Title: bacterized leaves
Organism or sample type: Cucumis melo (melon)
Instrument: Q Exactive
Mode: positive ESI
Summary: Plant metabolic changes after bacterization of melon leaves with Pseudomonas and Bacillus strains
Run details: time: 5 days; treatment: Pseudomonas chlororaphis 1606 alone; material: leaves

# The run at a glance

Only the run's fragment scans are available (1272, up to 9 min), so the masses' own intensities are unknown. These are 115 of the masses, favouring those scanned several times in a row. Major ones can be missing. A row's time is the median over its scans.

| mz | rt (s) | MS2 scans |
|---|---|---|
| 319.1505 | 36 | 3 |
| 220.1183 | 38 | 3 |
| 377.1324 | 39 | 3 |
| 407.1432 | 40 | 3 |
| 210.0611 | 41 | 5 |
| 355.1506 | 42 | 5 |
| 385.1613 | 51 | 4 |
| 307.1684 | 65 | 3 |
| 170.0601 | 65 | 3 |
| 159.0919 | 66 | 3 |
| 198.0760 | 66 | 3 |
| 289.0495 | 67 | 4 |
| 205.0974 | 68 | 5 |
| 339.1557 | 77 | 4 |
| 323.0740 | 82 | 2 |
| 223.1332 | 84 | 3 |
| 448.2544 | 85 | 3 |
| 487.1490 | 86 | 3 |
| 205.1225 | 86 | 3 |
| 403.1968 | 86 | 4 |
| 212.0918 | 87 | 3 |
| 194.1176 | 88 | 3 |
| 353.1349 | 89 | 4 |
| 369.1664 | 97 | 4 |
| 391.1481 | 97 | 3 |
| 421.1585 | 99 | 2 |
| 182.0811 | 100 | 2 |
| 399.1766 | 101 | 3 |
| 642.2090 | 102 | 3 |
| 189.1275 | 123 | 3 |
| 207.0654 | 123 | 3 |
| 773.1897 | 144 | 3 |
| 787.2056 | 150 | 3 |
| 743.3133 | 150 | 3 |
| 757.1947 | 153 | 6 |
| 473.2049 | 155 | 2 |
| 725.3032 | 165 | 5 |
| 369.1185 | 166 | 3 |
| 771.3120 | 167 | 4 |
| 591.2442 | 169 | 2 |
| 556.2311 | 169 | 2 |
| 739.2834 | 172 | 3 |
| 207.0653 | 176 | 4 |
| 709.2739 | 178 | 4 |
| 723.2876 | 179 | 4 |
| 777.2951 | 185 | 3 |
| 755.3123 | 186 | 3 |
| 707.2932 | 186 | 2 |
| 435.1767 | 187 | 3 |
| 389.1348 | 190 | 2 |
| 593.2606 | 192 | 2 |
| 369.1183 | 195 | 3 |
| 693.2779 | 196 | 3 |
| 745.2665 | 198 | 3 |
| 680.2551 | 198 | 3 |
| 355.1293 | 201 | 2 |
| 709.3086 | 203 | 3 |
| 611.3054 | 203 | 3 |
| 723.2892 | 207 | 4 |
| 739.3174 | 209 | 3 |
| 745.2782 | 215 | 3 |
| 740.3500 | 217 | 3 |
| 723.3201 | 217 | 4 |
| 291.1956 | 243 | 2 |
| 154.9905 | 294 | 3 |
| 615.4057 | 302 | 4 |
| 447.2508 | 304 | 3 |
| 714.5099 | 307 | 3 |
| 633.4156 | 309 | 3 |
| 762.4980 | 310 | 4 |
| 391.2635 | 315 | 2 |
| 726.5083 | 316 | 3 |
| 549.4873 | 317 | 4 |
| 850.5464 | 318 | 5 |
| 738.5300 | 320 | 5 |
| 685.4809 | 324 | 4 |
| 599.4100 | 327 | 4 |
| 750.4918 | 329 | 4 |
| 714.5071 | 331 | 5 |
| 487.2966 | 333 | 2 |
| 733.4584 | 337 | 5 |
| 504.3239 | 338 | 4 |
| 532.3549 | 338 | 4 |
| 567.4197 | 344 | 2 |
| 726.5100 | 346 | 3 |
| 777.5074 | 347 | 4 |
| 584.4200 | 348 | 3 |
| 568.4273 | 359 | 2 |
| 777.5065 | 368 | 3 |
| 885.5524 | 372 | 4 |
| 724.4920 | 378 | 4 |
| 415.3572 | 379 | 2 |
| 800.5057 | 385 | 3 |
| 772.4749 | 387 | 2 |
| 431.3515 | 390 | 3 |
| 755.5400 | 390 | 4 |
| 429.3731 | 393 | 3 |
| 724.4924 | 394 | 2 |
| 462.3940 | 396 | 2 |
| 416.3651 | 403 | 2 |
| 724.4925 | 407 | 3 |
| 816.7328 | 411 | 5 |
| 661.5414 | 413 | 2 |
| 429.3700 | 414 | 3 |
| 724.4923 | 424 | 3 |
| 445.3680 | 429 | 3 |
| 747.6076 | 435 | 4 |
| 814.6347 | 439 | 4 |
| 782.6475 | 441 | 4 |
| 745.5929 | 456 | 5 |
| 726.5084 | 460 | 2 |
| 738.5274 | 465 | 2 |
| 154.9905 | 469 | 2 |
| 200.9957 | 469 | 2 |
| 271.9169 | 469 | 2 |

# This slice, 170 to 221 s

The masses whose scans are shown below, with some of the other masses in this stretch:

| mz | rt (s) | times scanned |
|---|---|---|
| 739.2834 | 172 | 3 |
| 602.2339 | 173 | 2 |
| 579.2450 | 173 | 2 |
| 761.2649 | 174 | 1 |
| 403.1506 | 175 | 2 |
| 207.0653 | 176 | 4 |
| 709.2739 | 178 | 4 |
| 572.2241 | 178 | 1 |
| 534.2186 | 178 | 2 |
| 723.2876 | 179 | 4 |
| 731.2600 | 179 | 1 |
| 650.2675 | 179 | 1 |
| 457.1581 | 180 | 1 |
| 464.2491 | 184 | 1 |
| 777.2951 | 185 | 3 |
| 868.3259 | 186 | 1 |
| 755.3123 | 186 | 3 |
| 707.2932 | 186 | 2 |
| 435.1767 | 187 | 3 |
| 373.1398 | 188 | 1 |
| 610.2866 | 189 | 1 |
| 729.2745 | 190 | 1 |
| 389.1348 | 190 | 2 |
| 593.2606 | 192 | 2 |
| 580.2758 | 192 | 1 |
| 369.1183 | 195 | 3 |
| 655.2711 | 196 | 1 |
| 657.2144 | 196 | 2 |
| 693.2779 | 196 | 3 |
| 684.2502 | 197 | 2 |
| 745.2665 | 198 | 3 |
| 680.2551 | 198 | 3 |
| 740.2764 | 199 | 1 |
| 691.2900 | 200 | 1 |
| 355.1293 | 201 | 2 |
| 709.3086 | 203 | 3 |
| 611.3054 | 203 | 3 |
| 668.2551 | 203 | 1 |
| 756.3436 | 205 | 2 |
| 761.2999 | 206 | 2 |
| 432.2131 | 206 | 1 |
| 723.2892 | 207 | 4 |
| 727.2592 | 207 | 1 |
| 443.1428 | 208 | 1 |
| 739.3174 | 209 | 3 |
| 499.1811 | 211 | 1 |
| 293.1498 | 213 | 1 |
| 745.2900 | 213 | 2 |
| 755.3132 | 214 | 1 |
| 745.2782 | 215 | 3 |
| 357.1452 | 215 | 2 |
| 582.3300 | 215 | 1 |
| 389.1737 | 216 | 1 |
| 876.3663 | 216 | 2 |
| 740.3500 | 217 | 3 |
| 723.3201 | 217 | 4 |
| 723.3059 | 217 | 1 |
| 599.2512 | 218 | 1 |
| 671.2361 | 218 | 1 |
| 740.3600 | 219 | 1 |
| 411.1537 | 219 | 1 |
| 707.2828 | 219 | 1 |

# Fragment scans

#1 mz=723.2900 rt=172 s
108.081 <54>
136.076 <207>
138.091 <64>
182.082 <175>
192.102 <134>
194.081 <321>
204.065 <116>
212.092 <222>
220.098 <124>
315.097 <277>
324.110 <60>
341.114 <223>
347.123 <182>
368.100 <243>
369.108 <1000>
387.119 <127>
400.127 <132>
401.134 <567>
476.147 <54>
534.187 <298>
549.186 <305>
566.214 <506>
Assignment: By mass alone: 138.091 C8H12NO+, 136.076 C8H10NO+, 108.081 C7H10N+. Possible markers: 136.076 (tyrosine immonium). Formula: undetermined. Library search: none.

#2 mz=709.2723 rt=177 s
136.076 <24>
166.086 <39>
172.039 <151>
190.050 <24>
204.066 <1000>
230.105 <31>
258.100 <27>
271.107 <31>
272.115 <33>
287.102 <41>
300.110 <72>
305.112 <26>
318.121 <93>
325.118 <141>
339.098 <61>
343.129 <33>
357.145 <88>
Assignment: Ion formula probably C35H41N4O12+. (p = 0.58).
Peak formulas, by exact mass:
- 357.145 = C19H21N2O5+
- 339.098 = C18H15N2O5+
- 325.118 = C18H17N2O4+
- 287.102 = C15H15N2O4+
- 204.066 = C11H10NO3+
- 172.039 = C10H6NO2+
Ranked candidates for C35H40N4O12 [M+H]+:
- COC(=O)C1C(=O)c2c([nH]c(Cc3[nH]c(C=O)c(C)c3CCO)c2C)C1c1[nH]c(CC2NC(=O)C(C(O)CO)=C2C(=O)O)c(C)c1CCC(=O)O (in silico): 0.12
- none of these: 0.88

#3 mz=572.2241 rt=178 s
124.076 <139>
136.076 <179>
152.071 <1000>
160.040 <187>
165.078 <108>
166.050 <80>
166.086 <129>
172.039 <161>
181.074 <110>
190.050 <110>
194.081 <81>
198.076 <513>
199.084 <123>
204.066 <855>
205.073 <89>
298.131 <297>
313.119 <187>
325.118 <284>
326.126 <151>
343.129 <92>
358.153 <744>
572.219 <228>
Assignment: By mass alone: 152.071 C8H10NO2+, 136.076 C8H10NO+, 124.076 C7H10NO+. Possible markers: 136.076 (tyrosine immonium). Candidate ion formulas, none certain: C28H34N3O10+, score 0.16. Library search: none.

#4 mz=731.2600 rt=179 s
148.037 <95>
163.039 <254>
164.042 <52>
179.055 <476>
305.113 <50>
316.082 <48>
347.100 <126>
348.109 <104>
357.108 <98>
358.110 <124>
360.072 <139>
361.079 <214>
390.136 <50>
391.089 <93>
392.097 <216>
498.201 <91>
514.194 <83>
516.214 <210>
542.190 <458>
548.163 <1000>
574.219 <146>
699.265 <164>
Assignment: Candidate ion formulas, none certain: C42H39N2O10+, score 0.14. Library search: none.

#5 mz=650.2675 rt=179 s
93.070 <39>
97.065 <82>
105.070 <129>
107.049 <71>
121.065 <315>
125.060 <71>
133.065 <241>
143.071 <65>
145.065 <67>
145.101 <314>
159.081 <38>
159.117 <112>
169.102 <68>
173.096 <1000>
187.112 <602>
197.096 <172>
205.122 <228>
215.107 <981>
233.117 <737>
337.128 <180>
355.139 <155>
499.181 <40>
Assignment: Candidate ion formulas, none certain: C28H44NO16+, score 0.68. If right, neutral C28H40O16, [M+NH4]+. If C28H44NO16+: assigned product ions: 355.139 C17H23O8+, 337.128 C17H21O7+, 233.117 C14H17O3+, 215.107 C14H15O2+, 205.122 C13H17O2+, 197.096 C14H13O+, 187.112 C13H15O+, 173.096 C12H13O+, 169.102 C13H13+, 159.117 C12H15+, 145.101 C11H13+, 145.065 C10H9O+, 143.071 C7H11O3+, 133.065 C9H9O+, 125.060 C7H9O2+, 121.065 C8H9O+, 107.049 C7H7O+, 105.070 C8H9+, 97.065 C6H9O+. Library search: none.

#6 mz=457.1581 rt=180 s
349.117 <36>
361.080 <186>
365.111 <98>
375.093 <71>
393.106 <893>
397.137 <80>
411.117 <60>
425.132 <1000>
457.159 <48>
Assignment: Ion C21H26N2NaO8+, likely [M+Na]+ of C21H26N2O8; structure open. This ion alone may not settle the call. (p = 0.76).
Peak formulas, by exact mass:
- 457.159 = precursor
- 425.132 = C20H22N2NaO7+ (loss of CH4O)
- 411.117 = C19H20N2NaO7+ (loss of C2H6O)
- 397.137 = C19H22N2NaO6+ (loss of C2H4O2)
- 365.111 = C18H18N2NaO5+ (loss of C3H8O3)

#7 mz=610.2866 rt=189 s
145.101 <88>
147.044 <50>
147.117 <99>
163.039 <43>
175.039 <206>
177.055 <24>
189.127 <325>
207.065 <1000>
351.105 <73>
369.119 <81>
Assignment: Ion C30H44NO12+, likely [M+NH4]+ of C30H40O12; structure open. (p = 1.00).
Peak formulas, by exact mass:
- 369.119 = C17H21O9+
- 207.065 = C11H11O4+
- 189.127 = C13H17O+
- 175.039 = C10H7O3+
- 163.039 = C9H7O3+
- 147.117 = C11H15+
- 147.044 = C9H7O2+
- 145.101 = C11H13+

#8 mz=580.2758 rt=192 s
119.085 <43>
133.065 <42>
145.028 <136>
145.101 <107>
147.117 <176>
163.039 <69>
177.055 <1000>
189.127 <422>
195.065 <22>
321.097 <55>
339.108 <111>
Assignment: Ion C29H42NO11+, likely [M+NH4]+ of C29H38O11; structure open. (p = 0.99). Class: Prenol lipids.
Peak formulas, by exact mass:
- 339.108 = C16H19O8+
- 321.097 = C16H17O7+
- 189.127 = C13H17O+
- 177.055 = C10H9O3+
- 163.039 = C9H7O3+
- 147.117 = C11H15+
- 145.101 = C11H13+
- 145.028 = C9H5O2+
- 133.065 = C9H9O+
- 119.085 = C9H11+

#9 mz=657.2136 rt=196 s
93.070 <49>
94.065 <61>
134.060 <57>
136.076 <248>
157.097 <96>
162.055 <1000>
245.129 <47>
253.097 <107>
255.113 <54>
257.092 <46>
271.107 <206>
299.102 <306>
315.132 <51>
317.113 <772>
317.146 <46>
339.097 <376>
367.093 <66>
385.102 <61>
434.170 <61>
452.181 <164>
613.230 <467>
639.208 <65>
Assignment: By mass alone: 157.097 C7H13N2O2+, 136.076 C8H10NO+, 94.065 C6H8N+. Possible markers: 136.076 (tyrosine immonium). Formula: undetermined. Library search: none.

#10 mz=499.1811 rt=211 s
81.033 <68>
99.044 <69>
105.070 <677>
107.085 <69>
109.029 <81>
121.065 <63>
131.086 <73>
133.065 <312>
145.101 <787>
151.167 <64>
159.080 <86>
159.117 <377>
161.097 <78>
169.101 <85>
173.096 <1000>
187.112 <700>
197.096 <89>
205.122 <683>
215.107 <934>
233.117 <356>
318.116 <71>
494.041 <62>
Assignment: Ion formula probably C23H31O12+. (p = 0.81).
Peak formulas, by exact mass:
- 233.117 = C14H17O3+
- 215.107 = C14H15O2+
- 205.122 = C13H17O2+
- 197.096 = C14H13O+
- 187.112 = C13H15O+
- 173.096 = C12H13O+
- 169.101 = C13H13+
- 161.097 = C11H13O+
- 159.117 = C12H15+
- 159.080 = C11H11O+
- 145.101 = C11H13+
- 133.065 = C9H9O+
- 131.086 = C10H11+
- 121.065 = C8H9O+
- 109.029 = C6H5O2+
- 107.085 = C8H11+
- 105.070 = C8H9+
- 99.044 = C5H7O2+
- 81.033 = C5H5O+

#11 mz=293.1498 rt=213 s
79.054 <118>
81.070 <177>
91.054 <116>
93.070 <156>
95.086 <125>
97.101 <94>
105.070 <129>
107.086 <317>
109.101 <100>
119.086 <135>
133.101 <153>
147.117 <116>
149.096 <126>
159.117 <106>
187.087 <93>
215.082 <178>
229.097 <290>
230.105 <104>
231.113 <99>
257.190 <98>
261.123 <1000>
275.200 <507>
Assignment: Ion C15H21N2O4+, likely [M+H]+ of C15H20N2O4; structure open. A better scan would help confirm this. (p = 0.76).
Peak formulas, by exact mass:
- 261.123 = C14H17N2O3+ (loss of CH4O)
- 231.113 = C13H15N2O2+ (loss of C2H6O2)
- 230.105 = C13H14N2O2+•
- 229.097 = C13H13N2O2+
- 215.082 = C12H11N2O2+
- 187.087 = C11H11N2O+
- 159.117 = C12H15+
- 149.096 = C10H13O+
- 147.117 = C11H15+
- 133.101 = C10H13+
- 119.086 = C9H11+
- 109.101 = C8H13+
- 107.086 = C8H11+
- 105.070 = C8H9+
- 97.101 = C7H13+
- 95.086 = C7H11+
- 93.070 = C7H9+
- 91.054 = C7H7+
- 81.070 = C6H9+
- 79.054 = C6H7+

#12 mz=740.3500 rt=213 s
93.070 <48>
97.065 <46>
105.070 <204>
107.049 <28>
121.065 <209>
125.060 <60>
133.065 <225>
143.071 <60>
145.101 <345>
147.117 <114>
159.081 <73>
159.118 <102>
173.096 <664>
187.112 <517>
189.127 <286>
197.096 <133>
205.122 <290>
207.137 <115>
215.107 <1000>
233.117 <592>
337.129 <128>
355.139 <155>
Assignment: Ion formula probably C36H54NO15+. (p = 0.64).
Peak formulas, by exact mass:
- 355.139 = C17H23O8+
- 337.129 = C17H21O7+
- 233.117 = C14H17O3+
- 215.107 = C14H15O2+
- 207.137 = C13H19O2+
- 205.122 = C13H17O2+
- 197.096 = C14H13O+
- 189.127 = C13H17O+
- 187.112 = C13H15O+
- 173.096 = C12H13O+
- 159.118 = C12H15+
- 159.081 = C11H11O+
- 147.117 = C11H15+
- 145.101 = C11H13+
- 143.071 = C7H11O3+
- 133.065 = C9H9O+
- 125.060 = C7H9O2+
- 121.065 = C8H9O+
- 105.070 = C8H9+
- 97.065 = C6H9O+
- 93.070 = C7H9+

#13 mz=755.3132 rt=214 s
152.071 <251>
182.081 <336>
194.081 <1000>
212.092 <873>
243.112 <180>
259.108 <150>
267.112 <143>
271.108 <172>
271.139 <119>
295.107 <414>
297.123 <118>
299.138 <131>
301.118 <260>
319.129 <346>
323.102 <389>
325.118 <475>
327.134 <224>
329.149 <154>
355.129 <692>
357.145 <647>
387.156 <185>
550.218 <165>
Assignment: By mass alone: 152.071 C8H10NO2+. Formula: undetermined. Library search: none.

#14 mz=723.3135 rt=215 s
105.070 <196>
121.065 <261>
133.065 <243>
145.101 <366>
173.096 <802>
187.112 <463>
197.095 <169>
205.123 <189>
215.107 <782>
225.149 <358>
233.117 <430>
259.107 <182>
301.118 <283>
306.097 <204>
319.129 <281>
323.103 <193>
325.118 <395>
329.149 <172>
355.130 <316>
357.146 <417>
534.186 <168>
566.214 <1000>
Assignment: By mass alone: 145.101 C11H13+, 121.065 C8H9O+, 105.070 C8H9+. Candidate ion formulas, none certain: C38H47N2O12+, score 0.16. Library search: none.

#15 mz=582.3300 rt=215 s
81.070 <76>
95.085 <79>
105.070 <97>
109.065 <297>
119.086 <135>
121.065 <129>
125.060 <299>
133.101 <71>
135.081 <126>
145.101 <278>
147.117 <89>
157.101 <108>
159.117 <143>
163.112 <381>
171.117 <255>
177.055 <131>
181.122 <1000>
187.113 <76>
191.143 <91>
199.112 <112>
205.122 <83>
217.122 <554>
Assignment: By mass alone: 171.117 C13H15+, 163.112 C11H15O+, 159.117 C12H15+, 157.101 C12H13+, 147.117 C11H15+, 145.101 C11H13+, 135.081 C9H11O+, 133.101 C10H13+, 125.060 C7H9O2+, 121.065 C8H9O+, 119.086 C9H11+, 109.065 C7H9O+, 105.070 C8H9+, 95.085 C7H11+, 81.070 C6H9+. Candidate ion formulas, none certain: C30H48NO10+, score 0.15. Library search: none.

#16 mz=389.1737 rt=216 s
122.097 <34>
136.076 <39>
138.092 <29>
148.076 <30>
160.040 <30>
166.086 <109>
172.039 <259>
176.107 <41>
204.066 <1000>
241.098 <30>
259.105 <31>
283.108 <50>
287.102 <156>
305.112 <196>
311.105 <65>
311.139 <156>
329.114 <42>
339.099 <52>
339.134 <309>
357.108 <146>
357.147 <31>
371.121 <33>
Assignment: Ion formula probably C20H25N2O6+. (p = 0.65).
Peak formulas, by exact mass:
- 339.134 = C19H19N2O4+
- 329.114 = C17H17N2O5+ (loss of C3H8O)
- 311.139 = C18H19N2O3+ (loss of C2H6O3)
- 287.102 = C15H15N2O4+
- 283.108 = C16H15N2O3+
- 204.066 = C11H10NO3+
- 176.107 = C11H14NO+
- 172.039 = C10H6NO2+
- 166.086 = C9H12NO2+

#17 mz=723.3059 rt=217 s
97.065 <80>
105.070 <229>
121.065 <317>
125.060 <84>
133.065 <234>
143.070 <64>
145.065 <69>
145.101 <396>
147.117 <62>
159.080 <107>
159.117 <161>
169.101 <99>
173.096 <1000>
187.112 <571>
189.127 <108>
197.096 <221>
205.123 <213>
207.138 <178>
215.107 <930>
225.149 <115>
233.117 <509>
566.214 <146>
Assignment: Candidate ion formulas, none certain: C32H51O18+, score 0.61. If right, neutral C32H50O18, [M+H]+. If C32H51O18+: peaks explained: 233.117 C14H17O3+, 225.149 C13H21O3+, 215.107 C14H15O2+, 207.138 C13H19O2+, 205.123 C13H17O2+, 197.096 C14H13O+, 189.127 C13H17O+, 187.112 C13H15O+, 173.096 C12H13O+, 169.101 C13H13+, 159.117 C12H15+, 159.080 C11H11O+, 147.117 C11H15+, 145.101 C11H13+, 145.065 C10H9O+, 143.070 C7H11O3+, 133.065 C9H9O+, 125.060 C7H9O2+, 121.065 C8H9O+, 105.070 C8H9+, 97.065 C6H9O+. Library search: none.

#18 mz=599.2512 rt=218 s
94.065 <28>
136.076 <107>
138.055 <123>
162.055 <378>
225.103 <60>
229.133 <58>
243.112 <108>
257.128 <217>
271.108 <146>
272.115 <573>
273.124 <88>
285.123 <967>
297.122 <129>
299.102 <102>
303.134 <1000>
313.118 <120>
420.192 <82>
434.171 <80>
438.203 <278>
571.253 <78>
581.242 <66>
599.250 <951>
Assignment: Ion C33H35N4O7+, likely [M+H]+ of C33H34N4O7; structure open. (p = 0.86).
Peak formulas, by exact mass:
- 599.250 = precursor
- 581.242 = C33H33N4O6+ (loss of H2O)
- 571.253 = C32H35N4O6+ (loss of CO)
- 438.203 = C24H28N3O5+
- 434.171 = C24H24N3O5+
- 420.192 = C24H26N3O4+
- 313.118 = C17H17N2O4+
- 303.134 = C16H19N2O4+
- 299.102 = C16H15N2O4+
- 297.122 = C17H17N2O3+
- 285.123 = C16H17N2O3+
- 273.124 = C15H17N2O3+
- 272.115 = C15H16N2O3+•
- 271.108 = C15H15N2O3+
- 257.128 = C15H17N2O2+
- 243.112 = C14H15N2O2+
- 229.133 = C14H17N2O+
- 225.103 = C14H13N2O+
- 162.055 = C9H8NO2+
- 138.055 = C7H8NO2+
- 136.076 = C8H10NO+
Ranked candidates for C33H34N4O7 [M+H]+:
- C=CC1=C(C)C(=Cc2[nH]c(C=C3N=C(C=C4NC(=O)C(C)=C4C4CO4)C(C)=C3CCC(=O)O)c(CCC(=O)O)c2C)NC1=O (in silico): 0.06
- C=CC1=C(C)C(=Cc2[nH]c(C(=O)c3[nH]c(C=C4NC(=O)C(C)=C4CCC(=O)O)c(CCC(=O)O)c3C)c(C)c2C=C)NC1=O: 0.03
- C=CC1=C(C)C(=Cc2[nH]c(C(=O)c3[nH]c(C=C4NC(=O)C(C)=C4C=C)c(C)c3CCC(=O)O)c(CCC(=O)O)c2C)NC1=O: 0.03
- none of these: 0.88

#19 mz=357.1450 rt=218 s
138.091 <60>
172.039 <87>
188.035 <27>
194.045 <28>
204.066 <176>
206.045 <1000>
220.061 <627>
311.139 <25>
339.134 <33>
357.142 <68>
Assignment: Composition C19H21N2O5+; not identified further. (p = 0.93).
Peak formulas, by exact mass:
- 357.142 = precursor
- 220.061 = C11H10NO4+
- 206.045 = C10H8NO4+
- 204.066 = C11H10NO3+
- 172.039 = C10H6NO2+
- 138.091 = C8H12NO+

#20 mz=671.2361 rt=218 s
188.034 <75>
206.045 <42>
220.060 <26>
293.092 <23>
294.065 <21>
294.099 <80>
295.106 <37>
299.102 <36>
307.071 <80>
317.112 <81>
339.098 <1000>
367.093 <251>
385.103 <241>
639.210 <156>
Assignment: Ion formula probably C35H35N4O10+. (p = 0.70).
Peak formulas, by exact mass:
- 639.210 = C34H31N4O9+ (loss of CH4O)
- 385.103 = C19H17N2O7+
- 367.093 = C19H15N2O6+
- 339.098 = C18H15N2O5+
- 317.112 = C16H17N2O5+
- 307.071 = C17H11N2O4+
- 206.045 = C10H8NO4+
- 188.034 = C10H6NO3+

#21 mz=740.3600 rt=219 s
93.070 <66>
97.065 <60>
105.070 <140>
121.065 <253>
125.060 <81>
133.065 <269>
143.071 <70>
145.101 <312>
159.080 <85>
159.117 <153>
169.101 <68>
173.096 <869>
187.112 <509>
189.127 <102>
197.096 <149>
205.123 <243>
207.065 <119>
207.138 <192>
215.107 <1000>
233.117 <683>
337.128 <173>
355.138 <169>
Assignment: By mass alone: 169.101 C13H13+, 159.117 C12H15+, 145.101 C11H13+, 143.071 C7H11O3+, 125.060 C7H9O2+, 121.065 C8H9O+, 105.070 C8H9+, 97.065 C6H9O+, 93.070 C7H9+. Candidate ion formulas, none certain: C47H50NO7+, score 0.18; C35H54N3O14+, score 0.10. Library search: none.

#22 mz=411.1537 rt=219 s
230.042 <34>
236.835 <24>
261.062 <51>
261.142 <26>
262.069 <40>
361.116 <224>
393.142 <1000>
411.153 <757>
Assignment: Likely metal adduct ion. (p = 0.71)

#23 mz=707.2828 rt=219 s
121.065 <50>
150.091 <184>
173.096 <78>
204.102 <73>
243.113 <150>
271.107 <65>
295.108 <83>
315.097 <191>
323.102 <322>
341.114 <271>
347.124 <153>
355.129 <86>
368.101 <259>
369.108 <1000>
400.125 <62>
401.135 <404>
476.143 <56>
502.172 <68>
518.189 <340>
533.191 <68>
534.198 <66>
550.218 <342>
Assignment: By mass alone: 150.091 C9H12NO+, 121.065 C8H9O+. Formula: undetermined. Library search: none.

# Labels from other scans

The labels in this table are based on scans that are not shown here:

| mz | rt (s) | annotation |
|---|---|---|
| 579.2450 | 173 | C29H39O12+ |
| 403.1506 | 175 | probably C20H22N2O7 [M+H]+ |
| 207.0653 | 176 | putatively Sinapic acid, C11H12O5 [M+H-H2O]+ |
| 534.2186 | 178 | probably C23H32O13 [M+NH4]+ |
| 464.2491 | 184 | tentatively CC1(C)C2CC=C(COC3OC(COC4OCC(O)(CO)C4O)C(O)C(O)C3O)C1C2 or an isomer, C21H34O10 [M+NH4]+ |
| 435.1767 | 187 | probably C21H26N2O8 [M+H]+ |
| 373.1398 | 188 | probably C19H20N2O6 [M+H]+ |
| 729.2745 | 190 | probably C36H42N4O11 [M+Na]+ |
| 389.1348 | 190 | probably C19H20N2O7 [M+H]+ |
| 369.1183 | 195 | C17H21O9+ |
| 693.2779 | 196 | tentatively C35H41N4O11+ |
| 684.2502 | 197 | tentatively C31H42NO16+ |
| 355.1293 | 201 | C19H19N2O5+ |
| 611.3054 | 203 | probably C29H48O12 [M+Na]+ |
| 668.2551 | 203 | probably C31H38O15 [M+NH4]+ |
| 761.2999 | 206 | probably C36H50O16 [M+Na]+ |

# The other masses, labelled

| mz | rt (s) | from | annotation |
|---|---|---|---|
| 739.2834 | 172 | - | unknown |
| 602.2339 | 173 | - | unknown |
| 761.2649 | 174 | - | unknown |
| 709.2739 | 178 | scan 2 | tentatively C35H41N4O12+ |
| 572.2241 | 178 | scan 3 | unknown |
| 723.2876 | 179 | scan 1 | unknown |
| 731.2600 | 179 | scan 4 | unknown |
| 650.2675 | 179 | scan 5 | unknown |
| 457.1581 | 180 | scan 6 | probably C21H26N2O8 [M+Na]+ |
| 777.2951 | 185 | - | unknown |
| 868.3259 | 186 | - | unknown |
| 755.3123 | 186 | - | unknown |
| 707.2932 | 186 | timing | probably [M+H]+ of the molecule that gives 729.2745 (C36H42N4O11) |
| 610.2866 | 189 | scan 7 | probably C30H40O12 [M+NH4]+ |
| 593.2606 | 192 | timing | probably [M+H]+ of the molecule that gives 610.2866 (C30H40O12) |
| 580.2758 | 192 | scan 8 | probably C29H38O11 [M+NH4]+ |
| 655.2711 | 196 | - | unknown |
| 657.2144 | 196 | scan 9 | unknown |
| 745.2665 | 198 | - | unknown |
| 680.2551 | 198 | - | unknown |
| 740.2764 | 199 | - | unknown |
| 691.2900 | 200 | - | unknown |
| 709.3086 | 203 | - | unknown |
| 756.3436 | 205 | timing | probably [M+NH4]+ of the molecule that gives 761.2999 (C36H50O16) |
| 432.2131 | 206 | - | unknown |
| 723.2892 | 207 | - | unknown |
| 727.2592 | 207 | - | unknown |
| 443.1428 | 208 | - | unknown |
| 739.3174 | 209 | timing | probably [M+H]+ of the molecule that gives 761.2999 (C36H50O16) |
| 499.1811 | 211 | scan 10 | tentatively C23H31O12+ |
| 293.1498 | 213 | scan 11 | probably C15H20N2O4 [M+H]+ |
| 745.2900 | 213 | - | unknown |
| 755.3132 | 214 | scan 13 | unknown |
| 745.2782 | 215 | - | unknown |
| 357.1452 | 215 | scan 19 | C19H21N2O5+ |
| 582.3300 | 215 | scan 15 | unknown |
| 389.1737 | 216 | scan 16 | tentatively C20H25N2O6+ |
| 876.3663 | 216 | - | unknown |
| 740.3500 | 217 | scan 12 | tentatively C36H54NO15+ |
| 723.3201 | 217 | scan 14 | unknown |
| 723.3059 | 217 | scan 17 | unknown |
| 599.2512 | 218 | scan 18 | probably C33H34N4O7 [M+H]+ |
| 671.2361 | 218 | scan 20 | tentatively C35H35N4O10+ |
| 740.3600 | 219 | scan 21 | unknown |
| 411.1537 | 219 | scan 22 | probably a metal adduct ion |
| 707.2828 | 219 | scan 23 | unknown |

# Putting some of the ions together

- At 189 s, 2 masses probably come from one molecule, C30H40O12: 610.2866 [M+NH4]+ and 593.2606 [M+H]+.
- At 190 s, 2 masses probably come from one molecule, C36H42N4O11: 729.2745 [M+Na]+ and 707.2932 [M+H]+.
- At 206 s, 3 masses probably come from one molecule, C36H50O16: 761.2999 [M+Na]+, 739.3174 [M+H]+ and 756.3436 [M+NH4]+.